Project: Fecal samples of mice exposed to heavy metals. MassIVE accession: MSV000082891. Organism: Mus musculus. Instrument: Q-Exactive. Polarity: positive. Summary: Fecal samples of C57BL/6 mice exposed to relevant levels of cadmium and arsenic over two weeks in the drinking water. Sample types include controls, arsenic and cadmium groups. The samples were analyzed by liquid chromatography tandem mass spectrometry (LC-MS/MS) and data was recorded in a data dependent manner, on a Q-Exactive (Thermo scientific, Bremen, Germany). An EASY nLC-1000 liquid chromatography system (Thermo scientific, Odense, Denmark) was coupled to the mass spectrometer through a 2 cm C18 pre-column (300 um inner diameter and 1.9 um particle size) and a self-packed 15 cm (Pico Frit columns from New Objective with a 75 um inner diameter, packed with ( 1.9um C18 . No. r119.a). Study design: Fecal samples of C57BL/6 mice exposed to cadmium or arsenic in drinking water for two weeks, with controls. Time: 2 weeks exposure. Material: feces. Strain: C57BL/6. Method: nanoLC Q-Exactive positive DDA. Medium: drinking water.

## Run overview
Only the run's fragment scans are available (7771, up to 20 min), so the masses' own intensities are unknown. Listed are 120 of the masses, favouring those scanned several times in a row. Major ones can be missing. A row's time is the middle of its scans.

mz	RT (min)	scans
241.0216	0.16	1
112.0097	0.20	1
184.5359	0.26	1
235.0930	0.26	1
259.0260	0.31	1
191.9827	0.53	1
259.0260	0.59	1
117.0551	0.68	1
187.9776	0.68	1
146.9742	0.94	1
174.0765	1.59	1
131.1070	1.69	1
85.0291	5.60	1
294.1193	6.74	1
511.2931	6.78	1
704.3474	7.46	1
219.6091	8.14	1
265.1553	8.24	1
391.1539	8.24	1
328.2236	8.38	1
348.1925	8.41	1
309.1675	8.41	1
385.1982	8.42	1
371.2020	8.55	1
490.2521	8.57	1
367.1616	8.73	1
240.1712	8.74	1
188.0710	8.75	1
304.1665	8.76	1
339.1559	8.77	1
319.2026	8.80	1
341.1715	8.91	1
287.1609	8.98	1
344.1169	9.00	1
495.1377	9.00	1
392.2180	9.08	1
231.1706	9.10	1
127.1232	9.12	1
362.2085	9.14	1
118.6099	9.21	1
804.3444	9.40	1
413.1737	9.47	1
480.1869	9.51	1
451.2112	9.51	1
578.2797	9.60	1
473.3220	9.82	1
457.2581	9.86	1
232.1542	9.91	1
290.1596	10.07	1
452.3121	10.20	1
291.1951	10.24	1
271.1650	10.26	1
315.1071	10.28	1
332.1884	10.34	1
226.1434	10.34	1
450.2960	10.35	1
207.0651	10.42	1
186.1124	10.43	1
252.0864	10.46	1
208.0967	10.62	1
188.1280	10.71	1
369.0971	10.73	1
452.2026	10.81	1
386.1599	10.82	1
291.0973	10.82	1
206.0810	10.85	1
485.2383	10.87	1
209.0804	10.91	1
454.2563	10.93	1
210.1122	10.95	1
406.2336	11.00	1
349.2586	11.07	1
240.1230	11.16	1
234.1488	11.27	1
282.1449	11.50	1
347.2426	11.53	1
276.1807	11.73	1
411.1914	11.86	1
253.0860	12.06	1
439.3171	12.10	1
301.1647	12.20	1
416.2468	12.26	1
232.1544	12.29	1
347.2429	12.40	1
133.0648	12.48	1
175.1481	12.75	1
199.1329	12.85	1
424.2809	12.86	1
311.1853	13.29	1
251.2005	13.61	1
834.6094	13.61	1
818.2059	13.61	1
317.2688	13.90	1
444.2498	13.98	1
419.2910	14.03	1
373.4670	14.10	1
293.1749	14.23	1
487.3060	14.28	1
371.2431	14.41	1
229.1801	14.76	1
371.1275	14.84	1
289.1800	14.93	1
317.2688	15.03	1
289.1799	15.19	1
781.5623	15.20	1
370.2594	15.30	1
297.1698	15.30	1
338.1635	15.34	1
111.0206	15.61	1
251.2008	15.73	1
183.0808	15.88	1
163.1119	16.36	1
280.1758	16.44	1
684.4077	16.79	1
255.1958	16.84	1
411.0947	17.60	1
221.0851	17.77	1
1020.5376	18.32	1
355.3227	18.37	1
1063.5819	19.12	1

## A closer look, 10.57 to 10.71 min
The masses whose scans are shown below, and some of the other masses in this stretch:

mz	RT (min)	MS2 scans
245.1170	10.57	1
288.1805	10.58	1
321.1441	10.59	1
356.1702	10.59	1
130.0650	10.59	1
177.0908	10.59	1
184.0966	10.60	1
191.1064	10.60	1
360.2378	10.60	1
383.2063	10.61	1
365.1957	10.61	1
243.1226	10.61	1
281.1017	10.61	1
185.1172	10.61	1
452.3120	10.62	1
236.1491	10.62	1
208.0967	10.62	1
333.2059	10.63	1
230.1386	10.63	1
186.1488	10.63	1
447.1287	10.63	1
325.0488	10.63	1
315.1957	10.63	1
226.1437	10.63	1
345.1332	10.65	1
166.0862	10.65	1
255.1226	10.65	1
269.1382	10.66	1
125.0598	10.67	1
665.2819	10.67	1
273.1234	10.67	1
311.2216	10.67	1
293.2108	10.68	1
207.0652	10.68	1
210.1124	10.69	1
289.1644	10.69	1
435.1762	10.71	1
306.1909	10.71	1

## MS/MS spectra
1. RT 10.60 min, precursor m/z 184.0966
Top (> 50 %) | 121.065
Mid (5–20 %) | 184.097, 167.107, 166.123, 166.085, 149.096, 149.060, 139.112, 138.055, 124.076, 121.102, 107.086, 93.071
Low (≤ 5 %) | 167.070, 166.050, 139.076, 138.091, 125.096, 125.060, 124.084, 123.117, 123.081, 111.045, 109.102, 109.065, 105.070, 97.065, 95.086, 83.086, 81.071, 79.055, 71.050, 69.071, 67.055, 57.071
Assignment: C9H14NO3+; most likely C9H10O3 as [M+NH4]+. No structure assigned.
Peak assignments:
- 184.097: precursor
- 149.060: C9H9O2+ loss of H2O + NH3
- 123.081: C8H11O+ loss of CH3NO2
- 121.065: C8H9O+ loss of CH5NO2
- 107.086: C8H11+ loss of CH3NO3
- 97.065: C6H9O+ loss of C3H5NO2
- 95.086: C7H11+ loss of C2H3NO3
- 93.071: C7H9+ loss of C2H5NO3
- 81.071: C6H9+

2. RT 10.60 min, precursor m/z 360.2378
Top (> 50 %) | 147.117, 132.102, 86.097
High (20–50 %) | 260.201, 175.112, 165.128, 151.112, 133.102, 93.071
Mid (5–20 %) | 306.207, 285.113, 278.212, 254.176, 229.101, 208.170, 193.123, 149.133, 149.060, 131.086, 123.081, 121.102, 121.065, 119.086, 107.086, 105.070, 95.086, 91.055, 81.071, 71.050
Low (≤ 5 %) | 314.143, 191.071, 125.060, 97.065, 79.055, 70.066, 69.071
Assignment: C18H34NO6+; most likely C18H33NO6 as [M+H]+. No structure assigned.
Peak assignments:
- 306.207: C18H28NO3+ loss of 3 H2O
- 278.212: C17H28NO2+
- 260.201: C17H26NO+
- 254.176: C14H24NO3+
- 208.170: C13H22NO+
- 193.123: C12H17O2+
- 191.071: C11H11O3+
- 175.112: C12H15O+
- 165.128: C11H17O+
- 151.112: C10H15O+
- 149.133: C11H17+
- 149.060: C9H9O2+
- 147.117: C11H15+
- 133.102: C10H13+
- 132.102: C6H14NO2+
- 131.086: C10H11+
- 123.081: C8H11O+
- 121.102: C9H13+
- 121.065: C8H9O+
- 119.086: C9H11+
- 107.086: C8H11+
- 105.070: C8H9+
- 97.065: C6H9O+
- 95.086: C7H11+
- 93.071: C7H9+
- 91.055: C7H7+
- 86.097: C5H12N+
- 81.071: C6H9+
- 71.050: C4H7O+
- 69.071: C5H9+

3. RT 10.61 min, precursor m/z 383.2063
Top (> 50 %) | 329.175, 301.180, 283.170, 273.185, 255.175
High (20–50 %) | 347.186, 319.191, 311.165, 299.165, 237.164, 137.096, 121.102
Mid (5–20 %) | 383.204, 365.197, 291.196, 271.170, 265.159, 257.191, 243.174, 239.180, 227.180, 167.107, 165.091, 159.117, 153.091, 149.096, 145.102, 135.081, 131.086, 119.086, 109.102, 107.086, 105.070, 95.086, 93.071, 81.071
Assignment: Composition C20H31O7+; not identified further.
Peak assignments:
- 383.204: precursor
- 365.197: C20H29O6+ loss of H2O
- 347.186: C20H27O5+ loss of 2 H2O
- 329.175: C20H25O4+ loss of 3 H2O
- 319.191: C19H27O4+ loss of CH2O2 + H2O
- 311.165: C20H23O3+
- 301.180: C19H25O3+
- 299.165: C19H23O3+
- 291.196: C18H27O3+ loss of C2H4O4
- 283.170: C19H23O2+
- 273.185: C18H25O2+
- 271.170: C18H23O2+
- 265.159: C19H21O+
- 257.191: C18H25O+
- 255.175: C18H23O+
- 243.174: C17H23O+
- 239.180: C18H23+
- 237.164: C18H21+
- 227.180: C17H23+
- 167.107: C10H15O2+
- 165.091: C10H13O2+
- 159.117: C12H15+
- 153.091: C9H13O2+
- 149.096: C10H13O+
- 145.102: C11H13+
- 137.096: C9H13O+
- 135.081: C9H11O+
- 131.086: C10H11+
- 121.102: C9H13+
- 119.086: C9H11+
- 109.102: C8H13+
- 107.086: C8H11+
- 105.070: C8H9+
- 95.086: C7H11+
- 93.071: C7H9+
- 81.071: C6H9+

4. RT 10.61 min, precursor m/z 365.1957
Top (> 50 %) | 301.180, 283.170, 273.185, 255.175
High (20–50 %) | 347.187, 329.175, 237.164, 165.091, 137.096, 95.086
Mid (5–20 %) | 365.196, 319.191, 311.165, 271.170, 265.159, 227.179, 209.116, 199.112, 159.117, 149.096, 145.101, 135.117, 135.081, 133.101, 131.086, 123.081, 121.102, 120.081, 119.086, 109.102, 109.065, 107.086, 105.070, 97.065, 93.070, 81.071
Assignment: Composition C20H29O6+; not identified further.
Peak assignments:
- 365.196: precursor
- 347.187: C20H27O5+ loss of H2O
- 329.175: C20H25O4+ loss of 2 H2O
- 319.191: C19H27O4+ loss of CH2O2
- 311.165: C20H23O3+ loss of 3 H2O
- 301.180: C19H25O3+ loss of CH2O2 + H2O
- 283.170: C19H23O2+
- 273.185: C18H25O2+ loss of C2H4O4
- 271.170: C18H23O2+ loss of C2H6O4
- 265.159: C19H21O+
- 255.175: C18H23O+
- 237.164: C18H21+
- 227.179: C17H23+
- 199.112: C14H15O+
- 165.091: C10H13O2+
- 159.117: C12H15+
- 149.096: C10H13O+
- 145.101: C11H13+
- 137.096: C9H13O+
- 135.117: C10H15+
- 135.081: C9H11O+
- 133.101: C10H13+
- 131.086: C10H11+
- 123.081: C8H11O+
- 121.102: C9H13+
- 119.086: C9H11+
- 109.102: C8H13+
- 109.065: C7H9O+
- 107.086: C8H11+
- 105.070: C8H9+
- 97.065: C6H9O+
- 95.086: C7H11+
- 93.070: C7H9+
- 81.071: C6H9+

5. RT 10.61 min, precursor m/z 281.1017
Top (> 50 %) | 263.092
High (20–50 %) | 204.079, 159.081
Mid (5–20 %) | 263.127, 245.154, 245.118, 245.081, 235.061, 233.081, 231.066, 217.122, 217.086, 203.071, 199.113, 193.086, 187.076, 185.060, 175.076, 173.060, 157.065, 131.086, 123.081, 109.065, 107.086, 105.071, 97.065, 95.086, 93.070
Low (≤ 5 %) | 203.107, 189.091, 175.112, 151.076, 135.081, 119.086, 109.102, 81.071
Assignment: C14H17O6+; most likely C14H16O6 as [M+H]+. No structure assigned.
Peak assignments:
- 263.092: C14H15O5+ loss of H2O
- 245.081: C14H13O4+ loss of 2 H2O
- 235.061: C12H11O5+ loss of C2H6O
- 233.081: C13H13O4+ loss of CH4O2
- 231.066: C13H11O4+
- 217.086: C13H13O3+ loss of CH2O2 + H2O
- 204.079: C12H12O3+•
- 203.107: C13H15O2+ loss of CH2O4
- 203.071: C12H11O3+ loss of C2H6O3
- 193.086: C11H13O3+ loss of C3H4O3
- 189.091: C12H13O2+ loss of C2H4O4
- 187.076: C12H11O2+ loss of C2H6O4
- 185.060: C12H9O2+
- 175.112: C12H15O+
- 175.076: C11H11O2+
- 173.060: C11H9O2+
- 159.081: C11H11O+
- 157.065: C11H9O+
- 151.076: C9H11O2+
- 135.081: C9H11O+
- 131.086: C10H11+
- 123.081: C8H11O+
- 119.086: C9H11+
- 109.102: C8H13+
- 109.065: C7H9O+
- 107.086: C8H11+
- 105.071: C8H9+
- 97.065: C6H9O+
- 95.086: C7H11+
- 93.070: C7H9+
- 81.071: C6H9+

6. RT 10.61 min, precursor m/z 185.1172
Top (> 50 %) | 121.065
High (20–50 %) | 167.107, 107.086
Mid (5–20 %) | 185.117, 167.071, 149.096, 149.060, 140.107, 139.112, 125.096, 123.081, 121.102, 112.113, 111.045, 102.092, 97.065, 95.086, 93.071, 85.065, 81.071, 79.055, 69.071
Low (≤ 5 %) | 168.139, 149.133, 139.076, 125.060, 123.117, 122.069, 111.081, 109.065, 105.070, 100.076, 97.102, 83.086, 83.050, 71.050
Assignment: Composition C10H17O3+; not identified further.
Peak assignments:
- 185.117: precursor
- 167.107: C10H15O2+ loss of H2O
- 149.096: C10H13O+ loss of 2 H2O
- 139.112: C9H15O+ loss of CH2O2
- 139.076: C8H11O2+ loss of C2H6O
- 125.096: C8H13O+ loss of C2H4O2
- 125.060: C7H9O2+ loss of C3H8O
- 123.081: C8H11O+ loss of C2H6O2
- 121.102: C9H13+ loss of CH2O2 + H2O
- 121.065: C8H9O+
- 111.045: C6H7O2+ loss of C4H10O
- 109.065: C7H9O+ loss of C3H8O2
- 107.086: C8H11+ loss of C2H6O3
- 97.065: C6H9O+ loss of C4H8O2
- 95.086: C7H11+ loss of C3H6O3
- 93.071: C7H9+ loss of C3H8O3
- 85.065: C5H9O+
- 81.071: C6H9+
- 79.055: C6H7+
- 71.050: C4H7O+
- 69.071: C5H9+

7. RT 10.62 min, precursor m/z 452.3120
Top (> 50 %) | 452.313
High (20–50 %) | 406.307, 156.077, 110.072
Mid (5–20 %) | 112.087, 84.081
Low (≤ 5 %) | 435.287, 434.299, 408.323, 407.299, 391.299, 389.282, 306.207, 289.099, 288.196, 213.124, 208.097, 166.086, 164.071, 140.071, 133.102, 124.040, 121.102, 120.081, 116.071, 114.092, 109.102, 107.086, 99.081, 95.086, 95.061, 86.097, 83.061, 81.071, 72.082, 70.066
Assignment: C24H42N3O5+; most likely C24H41N3O5 as [M+H]+. No structure assigned. Class: Carboxylic acids and derivatives.
Peak assignments:
- 452.313: precursor
- 435.287: C24H39N2O5+ loss of NH3
- 408.323: C23H42N3O3+ loss of CO2
- 406.307: C23H40N3O3+ loss of CH2O2
- 389.282: C23H37N2O3+ loss of CH5NO2
- 288.196: C18H26NO2+
- 213.124: C10H17N2O3+
- 208.097: C11H14NO3+
- 156.077: C6H10N3O2+
- 140.071: C7H10NO2+
- 124.040: C6H6NO2+
- 120.081: C8H10N+
- 116.071: C5H10NO2+
- 112.087: C5H10N3+
- 110.072: C5H8N3+
- 99.081: C6H11O+
- 95.086: C7H11+
- 95.061: C5H7N2+
- 86.097: C5H12N+
- 84.081: C5H10N+
- 81.071: C6H9+
- 70.066: C4H8N+
Ranked candidates for C24H41N3O5 [M+H]+:
- 0.12 O=C(O)CCCCCCCCCCCCCCCCC(=O)NC(Cc1cnc[nH]1)C(=O)O (in silico)
- 0.04 O=C(CCCCCCCC1OC1CCCCCCCCO)NC(Cc1cnc[nH]1)C(=O)O (in silico)
- 0.84 none of these

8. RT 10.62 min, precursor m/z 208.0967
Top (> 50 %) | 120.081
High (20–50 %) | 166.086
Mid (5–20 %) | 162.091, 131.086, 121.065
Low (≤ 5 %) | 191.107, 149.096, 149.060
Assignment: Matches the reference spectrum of N-acetylphenylalanine. Formula C11H13NO3, ion [M+H]+, structure C(c1ccccc1)C(N=C(C)O)C(=O)O.
Peak assignments:
- 166.086: C9H12NO2+ loss of C2H2O
- 162.091: C10H12NO+ loss of CH2O2
- 149.060: C9H9O2+ loss of C2H5NO
- 120.081: C8H10N+ phenylalanine immonium

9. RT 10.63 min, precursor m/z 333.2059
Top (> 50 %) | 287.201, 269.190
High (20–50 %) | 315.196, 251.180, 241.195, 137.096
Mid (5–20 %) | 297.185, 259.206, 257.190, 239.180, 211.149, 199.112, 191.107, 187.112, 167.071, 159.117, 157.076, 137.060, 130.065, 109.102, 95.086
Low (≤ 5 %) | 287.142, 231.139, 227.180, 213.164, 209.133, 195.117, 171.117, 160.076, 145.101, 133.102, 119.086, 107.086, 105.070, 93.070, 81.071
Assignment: Composition C20H29O4+; not identified further.
Peak assignments:
- 315.196: C20H27O3+ loss of H2O
- 297.185: C20H25O2+ loss of 2 H2O
- 287.201: C19H27O2+ loss of CH2O2
- 269.190: C19H25O+ loss of CH2O2 + H2O
- 259.206: C18H27O+ loss of C2H2O3
- 257.190: C18H25O+ loss of C2H4O3
- 251.180: C19H23+
- 241.195: C18H25+ loss of C2H4O4
- 239.180: C18H23+ loss of C2H6O4
- 213.164: C16H21+
- 211.149: C16H19+
- 199.112: C14H15O+
- 191.107: C12H15O2+
- 187.112: C13H15O+
- 171.117: C13H15+
- 167.071: C9H11O3+
- 159.117: C12H15+
- 145.101: C11H13+
- 137.096: C9H13O+
- 137.060: C8H9O2+
- 133.102: C10H13+
- 119.086: C9H11+
- 109.102: C8H13+
- 107.086: C8H11+
- 95.086: C7H11+
- 93.070: C7H9+
- 81.071: C6H9+

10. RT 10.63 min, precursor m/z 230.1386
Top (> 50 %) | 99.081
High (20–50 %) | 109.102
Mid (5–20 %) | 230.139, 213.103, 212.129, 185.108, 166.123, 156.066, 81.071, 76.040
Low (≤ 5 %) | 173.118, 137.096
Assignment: Composition C11H20NO4+; not identified further. Class: Carboxylic acids and derivatives.
Peak assignments:
- 230.139: precursor
- 212.129: C11H18NO3+ loss of H2O
- 166.123: C10H16NO+ loss of CH2O2 + H2O
- 156.066: C7H10NO3+ loss of C4H10O
- 109.102: C8H13+
- 99.081: C6H11O+
- 81.071: C6H9+
- 76.040: C2H6NO2+

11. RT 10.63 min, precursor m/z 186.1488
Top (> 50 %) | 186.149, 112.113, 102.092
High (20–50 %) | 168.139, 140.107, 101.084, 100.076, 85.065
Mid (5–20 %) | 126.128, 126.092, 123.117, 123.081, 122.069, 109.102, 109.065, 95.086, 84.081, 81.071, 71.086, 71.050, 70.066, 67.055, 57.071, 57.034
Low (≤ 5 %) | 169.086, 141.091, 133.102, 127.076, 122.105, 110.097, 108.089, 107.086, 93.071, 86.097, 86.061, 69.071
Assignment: Composition C10H20NO2+; not identified further.
Peak assignments:
- 186.149: precursor
- 168.139: C10H18NO+ loss of H2O
- 141.091: C8H13O2+ loss of C2H7N
- 133.102: C10H13+ loss of 2 H2O + NH3
- 127.076: C7H11O2+ loss of C3H9N
- 123.117: C9H15+ loss of CH5NO2
- 123.081: C8H11O+
- 109.102: C8H13+ loss of C2H7NO2
- 109.065: C7H9O+
- 107.086: C8H11+
- 95.086: C7H11+ loss of C3H9NO2
- 93.071: C7H9+
- 85.065: C5H9O+
- 81.071: C6H9+
- 71.086: C5H11+
- 71.050: C4H7O+
- 69.071: C5H9+
- 67.055: C5H7+
- 57.071: C4H9+
- 57.034: C3H5O+

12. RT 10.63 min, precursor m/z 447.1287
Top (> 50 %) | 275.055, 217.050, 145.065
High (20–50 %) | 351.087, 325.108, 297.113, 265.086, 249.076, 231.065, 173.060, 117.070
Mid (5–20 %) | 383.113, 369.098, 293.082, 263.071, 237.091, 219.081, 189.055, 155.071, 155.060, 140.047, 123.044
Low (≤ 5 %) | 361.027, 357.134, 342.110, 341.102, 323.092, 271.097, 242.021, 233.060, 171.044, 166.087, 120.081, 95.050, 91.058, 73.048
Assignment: C22H23O10+; most likely C22H22O10 as [M+H]+. No structure assigned.
Peak assignments:
- 383.113: C21H19O7+ loss of CH2O2 + H2O
- 369.098: C20H17O7+ loss of C2H6O3
- 357.134: C20H21O6+ loss of C2H2O4
- 351.087: C20H15O6+
- 325.108: C19H17O5+
- 323.092: C19H15O5+
- 297.113: C18H17O4+
- 293.082: C18H13O4+
- 275.055: C14H11O6+
- 265.086: C17H13O3+
- 263.071: C17H11O3+
- 249.076: C13H13O5+
- 237.091: C16H13O2+
- 233.060: C16H9O2+
- 231.065: C13H11O4+
- 219.081: C16H11O+
- 217.050: C12H9O4+
- 189.055: C11H9O3+
- 173.060: C11H9O2+
- 171.044: C11H7O2+
- 155.071: C8H11O3+
- 145.065: C10H9O+
- 123.044: C7H7O2+
- 117.070: C9H9+
- 95.050: C6H7O+
Ranked candidates for C22H22O10 [M+H]+:
- 0.11 COc1cc(C2c3c(cc(OC)c(O)c3OC)C=C(C(=O)O)C2C(=O)O)cc(OC)c1O
- 0.09 COc1cc(C=C2C(=O)OC(c3cc(OC)c(O)c(OC)c3)C2C(=O)O)cc(OC)c1O
- 0.05 COC1=CC(=CC(C(=O)O)C(=Cc2cc(OC)c(O)c(OC)c2)C(=O)O)C=C(OC)C1=O
- 0.75 none of these

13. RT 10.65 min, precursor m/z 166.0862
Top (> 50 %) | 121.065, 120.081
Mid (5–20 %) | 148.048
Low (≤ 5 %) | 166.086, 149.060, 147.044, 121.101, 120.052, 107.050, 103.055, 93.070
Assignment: Composition C9H12NO2+; not identified further. May be an in-source fragment.
Peak assignments:
- 166.086: precursor
- 121.065: C8H9O+ loss of CH3NO
- 120.081: C8H10N+ loss of CH2O2

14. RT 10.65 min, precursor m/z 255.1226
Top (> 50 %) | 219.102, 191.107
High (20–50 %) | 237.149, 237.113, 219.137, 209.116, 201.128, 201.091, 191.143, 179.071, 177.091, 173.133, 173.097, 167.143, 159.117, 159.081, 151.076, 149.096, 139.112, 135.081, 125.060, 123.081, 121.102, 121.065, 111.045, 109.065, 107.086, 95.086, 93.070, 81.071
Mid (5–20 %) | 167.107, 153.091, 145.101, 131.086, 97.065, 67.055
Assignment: C13H19O5+; most likely C13H18O5 as [M+H]+. No structure assigned.
Peak assignments:
- 237.113: C13H17O4+ loss of H2O
- 219.102: C13H15O3+ loss of 2 H2O
- 201.091: C13H13O2+ loss of 3 H2O
- 191.107: C12H15O2+ loss of CH2O2 + H2O
- 179.071: C10H11O3+ loss of C3H8O2
- 177.091: C11H13O2+ loss of C2H6O3
- 173.097: C12H13O+
- 167.143: C11H19O+ loss of C2O4
- 167.107: C10H15O2+ loss of C3H4O3
- 159.117: C12H15+ loss of CH4O5
- 159.081: C11H11O+
- 153.091: C9H13O2+
- 151.076: C9H11O2+
- 149.096: C10H13O+
- 145.101: C11H13+
- 139.112: C9H15O+
- 135.081: C9H11O+
- 131.086: C10H11+
- 125.060: C7H9O2+
- 123.081: C8H11O+
- 121.102: C9H13+
- 121.065: C8H9O+
- 111.045: C6H7O2+
- 109.065: C7H9O+
- 107.086: C8H11+
- 97.065: C6H9O+
- 95.086: C7H11+
- 93.070: C7H9+
- 81.071: C6H9+
- 67.055: C5H7+
Ranked candidates for C13H18O5 [M+H]+:
- 0.12 CC12CCC3CCCC4CC(=O)OC(O1)C34OO2
- 0.03 CC(=O)C(CC(=O)O)C1=C(O)CC(C)(C)CC1=O
- 0.85 none of these

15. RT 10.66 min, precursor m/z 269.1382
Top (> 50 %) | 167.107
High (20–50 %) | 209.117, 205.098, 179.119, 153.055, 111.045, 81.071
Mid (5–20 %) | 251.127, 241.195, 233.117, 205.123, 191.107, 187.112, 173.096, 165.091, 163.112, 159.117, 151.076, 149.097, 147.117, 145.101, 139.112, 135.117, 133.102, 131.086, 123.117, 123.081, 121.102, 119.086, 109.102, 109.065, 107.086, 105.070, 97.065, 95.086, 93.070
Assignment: Composition C14H21O5+; not identified further.
Peak assignments:
- 233.117: C14H17O3+ loss of 2 H2O
- 209.117: C12H17O3+ loss of C2H4O2
- 205.123: C13H17O2+ loss of CH2O2 + H2O
- 191.107: C12H15O2+ loss of C2H6O3
- 187.112: C13H15O+
- 173.096: C12H13O+
- 167.107: C10H15O2+
- 165.091: C10H13O2+
- 163.112: C11H15O+
- 159.117: C12H15+
- 153.055: C8H9O3+
- 151.076: C9H11O2+
- 149.097: C10H13O+
- 147.117: C11H15+
- 145.101: C11H13+
- 139.112: C9H15O+
- 135.117: C10H15+
- 133.102: C10H13+
- 131.086: C10H11+
- 123.117: C9H15+
- 123.081: C8H11O+
- 121.102: C9H13+
- 119.086: C9H11+
- 111.045: C6H7O2+
- 109.102: C8H13+
- 109.065: C7H9O+
- 107.086: C8H11+
- 105.070: C8H9+
- 97.065: C6H9O+
- 95.086: C7H11+
- 93.070: C7H9+
- 81.071: C6H9+

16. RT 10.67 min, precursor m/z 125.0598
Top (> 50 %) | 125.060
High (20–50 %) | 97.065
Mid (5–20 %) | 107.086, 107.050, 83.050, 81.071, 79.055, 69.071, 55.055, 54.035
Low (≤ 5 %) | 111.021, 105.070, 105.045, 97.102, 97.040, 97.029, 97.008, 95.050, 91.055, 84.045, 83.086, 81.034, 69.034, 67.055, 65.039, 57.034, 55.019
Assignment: Composition C7H9O2+; not identified further.
Peak assignments:
- 125.060: precursor
- 107.050: C7H7O+ loss of H2O
- 97.065: C6H9O+ loss of CO
- 97.029: C5H5O2+ loss of C2H4
- 95.050: C6H7O+ loss of CH2O
- 83.050: C5H7O+ loss of C2H2O
- 81.071: C6H9+ loss of CO2
- 81.034: C5H5O+ loss of C2H4O
- 79.055: C6H7+ loss of CH2O2
- 69.071: C5H9+ loss of C2O2
- 69.034: C4H5O+ loss of C3H4O
- 67.055: C5H7+ loss of C2H2O2
- 65.039: C5H5+ loss of C2H4O2
- 57.034: C3H5O+ loss of C4H4O
- 55.055: C4H7+ loss of C3H2O2
- 55.019: C3H3O+ loss of C4H6O

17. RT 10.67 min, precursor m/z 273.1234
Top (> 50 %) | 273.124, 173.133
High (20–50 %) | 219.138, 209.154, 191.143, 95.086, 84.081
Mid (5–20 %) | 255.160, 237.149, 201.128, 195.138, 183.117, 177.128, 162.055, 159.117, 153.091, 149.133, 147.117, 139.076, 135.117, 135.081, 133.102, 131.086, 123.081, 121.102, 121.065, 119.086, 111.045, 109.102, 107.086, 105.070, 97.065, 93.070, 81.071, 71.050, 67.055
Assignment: C15H17N2O3+; most likely C15H16N2O3 as [M+H]+. No structure assigned. This scan alone may not settle the call.
Peak assignments:
- 273.124: precursor
- 201.128: C14H17O+ loss of CN2O2
- 183.117: C14H15+ loss of CH2N2O3
- 177.128: C12H17O+ loss of C3N2O2
- 173.133: C13H17+ loss of C2N2O3
- 162.055: C9H8NO2+
- 159.117: C12H15+
- 153.091: C9H13O2+
- 147.117: C11H15+
- 139.076: C8H11O2+
- 135.081: C9H11O+
- 133.102: C10H13+
- 131.086: C10H11+
- 123.081: C8H11O+
- 121.102: C9H13+
- 121.065: C8H9O+
- 119.086: C9H11+
- 111.045: C6H7O2+
- 109.102: C8H13+
- 107.086: C8H11+
- 105.070: C8H9+
- 97.065: C6H9O+
- 95.086: C7H11+
- 93.070: C7H9+
- 84.081: C5H10N+
- 81.071: C6H9+
- 71.050: C4H7O+
- 67.055: C5H7+

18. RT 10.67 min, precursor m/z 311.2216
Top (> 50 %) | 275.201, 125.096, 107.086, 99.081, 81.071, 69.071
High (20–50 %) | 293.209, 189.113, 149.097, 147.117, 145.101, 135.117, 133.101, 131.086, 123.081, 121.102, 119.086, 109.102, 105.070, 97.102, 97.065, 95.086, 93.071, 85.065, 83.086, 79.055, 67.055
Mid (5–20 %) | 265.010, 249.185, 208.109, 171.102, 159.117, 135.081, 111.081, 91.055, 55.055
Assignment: Composition C18H31O4+; not identified further.
Peak assignments:
- 275.201: C18H27O2+ loss of 2 H2O
- 249.185: C16H25O2+ loss of C2H6O2
- 208.109: C12H16O3+•
- 189.113: C9H17O4+
- 171.102: C9H15O3+
- 159.117: C12H15+
- 149.097: C10H13O+
- 147.117: C11H15+
- 145.101: C11H13+
- 135.117: C10H15+
- 135.081: C9H11O+
- 133.101: C10H13+
- 131.086: C10H11+
- 125.096: C8H13O+
- 123.081: C8H11O+
- 121.102: C9H13+
- 119.086: C9H11+
- 111.081: C7H11O+
- 109.102: C8H13+
- 107.086: C8H11+
- 105.070: C8H9+
- 99.081: C6H11O+
- 97.102: C7H13+
- 97.065: C6H9O+
- 95.086: C7H11+
- 93.071: C7H9+
- 91.055: C7H7+
- 85.065: C5H9O+
- 83.086: C6H11+
- 81.071: C6H9+
- 79.055: C6H7+
- 69.071: C5H9+
- 67.055: C5H7+
- 55.055: C4H7+

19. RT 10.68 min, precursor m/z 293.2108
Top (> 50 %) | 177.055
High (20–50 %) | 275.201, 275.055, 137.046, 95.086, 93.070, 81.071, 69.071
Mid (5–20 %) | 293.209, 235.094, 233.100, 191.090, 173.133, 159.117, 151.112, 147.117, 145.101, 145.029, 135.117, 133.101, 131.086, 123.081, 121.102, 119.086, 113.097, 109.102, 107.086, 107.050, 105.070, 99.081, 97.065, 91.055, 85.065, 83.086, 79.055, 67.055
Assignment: Composition C18H29O3+; not identified further.
Peak assignments:
- 293.209: precursor
- 275.201: C18H27O2+ loss of H2O
- 173.133: C13H17+
- 159.117: C12H15+
- 151.112: C10H15O+
- 147.117: C11H15+
- 145.101: C11H13+
- 135.117: C10H15+
- 133.101: C10H13+
- 131.086: C10H11+
- 123.081: C8H11O+
- 121.102: C9H13+
- 119.086: C9H11+
- 113.097: C7H13O+
- 109.102: C8H13+
- 107.086: C8H11+
- 107.050: C7H7O+
- 105.070: C8H9+
- 99.081: C6H11O+
- 97.065: C6H9O+
- 95.086: C7H11+
- 93.070: C7H9+
- 91.055: C7H7+
- 85.065: C5H9O+
- 83.086: C6H11+
- 81.071: C6H9+
- 79.055: C6H7+
- 69.071: C5H9+
- 67.055: C5H7+

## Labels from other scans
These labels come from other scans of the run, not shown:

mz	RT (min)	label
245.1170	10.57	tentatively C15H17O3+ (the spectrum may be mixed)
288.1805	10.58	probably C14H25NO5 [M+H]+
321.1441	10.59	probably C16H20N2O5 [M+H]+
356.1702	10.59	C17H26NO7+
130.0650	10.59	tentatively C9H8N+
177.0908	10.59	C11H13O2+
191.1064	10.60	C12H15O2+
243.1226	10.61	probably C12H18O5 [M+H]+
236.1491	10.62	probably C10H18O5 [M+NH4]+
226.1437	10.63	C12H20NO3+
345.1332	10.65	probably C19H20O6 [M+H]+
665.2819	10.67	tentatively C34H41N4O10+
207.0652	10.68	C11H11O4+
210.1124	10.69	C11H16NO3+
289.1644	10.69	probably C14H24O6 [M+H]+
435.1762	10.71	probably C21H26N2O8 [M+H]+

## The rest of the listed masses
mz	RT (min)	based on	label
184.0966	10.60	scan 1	probably C9H10O3 [M+NH4]+
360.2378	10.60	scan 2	probably C18H33NO6 [M+H]+
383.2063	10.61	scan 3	C20H31O7+
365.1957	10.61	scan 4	C20H29O6+
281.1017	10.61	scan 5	probably C14H16O6 [M+H]+
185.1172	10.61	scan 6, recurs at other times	C10H17O3+ (perhaps background, or a peak's tail)
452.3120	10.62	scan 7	probably C24H41N3O5 [M+H]+
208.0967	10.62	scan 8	putatively N-acetylphenylalanine, C11H13NO3 [M+H]+
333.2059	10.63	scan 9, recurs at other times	C20H29O4+ (perhaps background, or a peak's tail)
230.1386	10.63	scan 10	C11H20NO4+
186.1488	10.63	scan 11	C10H20NO2+
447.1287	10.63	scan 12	probably C22H22O10 [M+H]+
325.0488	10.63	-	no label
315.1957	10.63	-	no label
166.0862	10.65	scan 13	C9H12NO2+
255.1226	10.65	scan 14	probably C13H18O5 [M+H]+
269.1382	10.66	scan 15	C14H21O5+
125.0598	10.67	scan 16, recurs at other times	C7H9O2+ (perhaps background, or a peak's tail)
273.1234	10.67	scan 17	probably C15H16N2O3 [M+H]+
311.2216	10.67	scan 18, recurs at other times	C18H31O4+ (perhaps background, or a peak's tail)
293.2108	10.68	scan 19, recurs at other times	C18H29O3+ (perhaps background, or a peak's tail)
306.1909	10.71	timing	probably [M+NH4]+ of the molecule that gives 289.1644 (C14H24O6)

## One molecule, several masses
- At 10.69 min, 2 masses probably come from one molecule, C14H24O6: 289.1644 [M+H]+ and 306.1909 [M+NH4]+.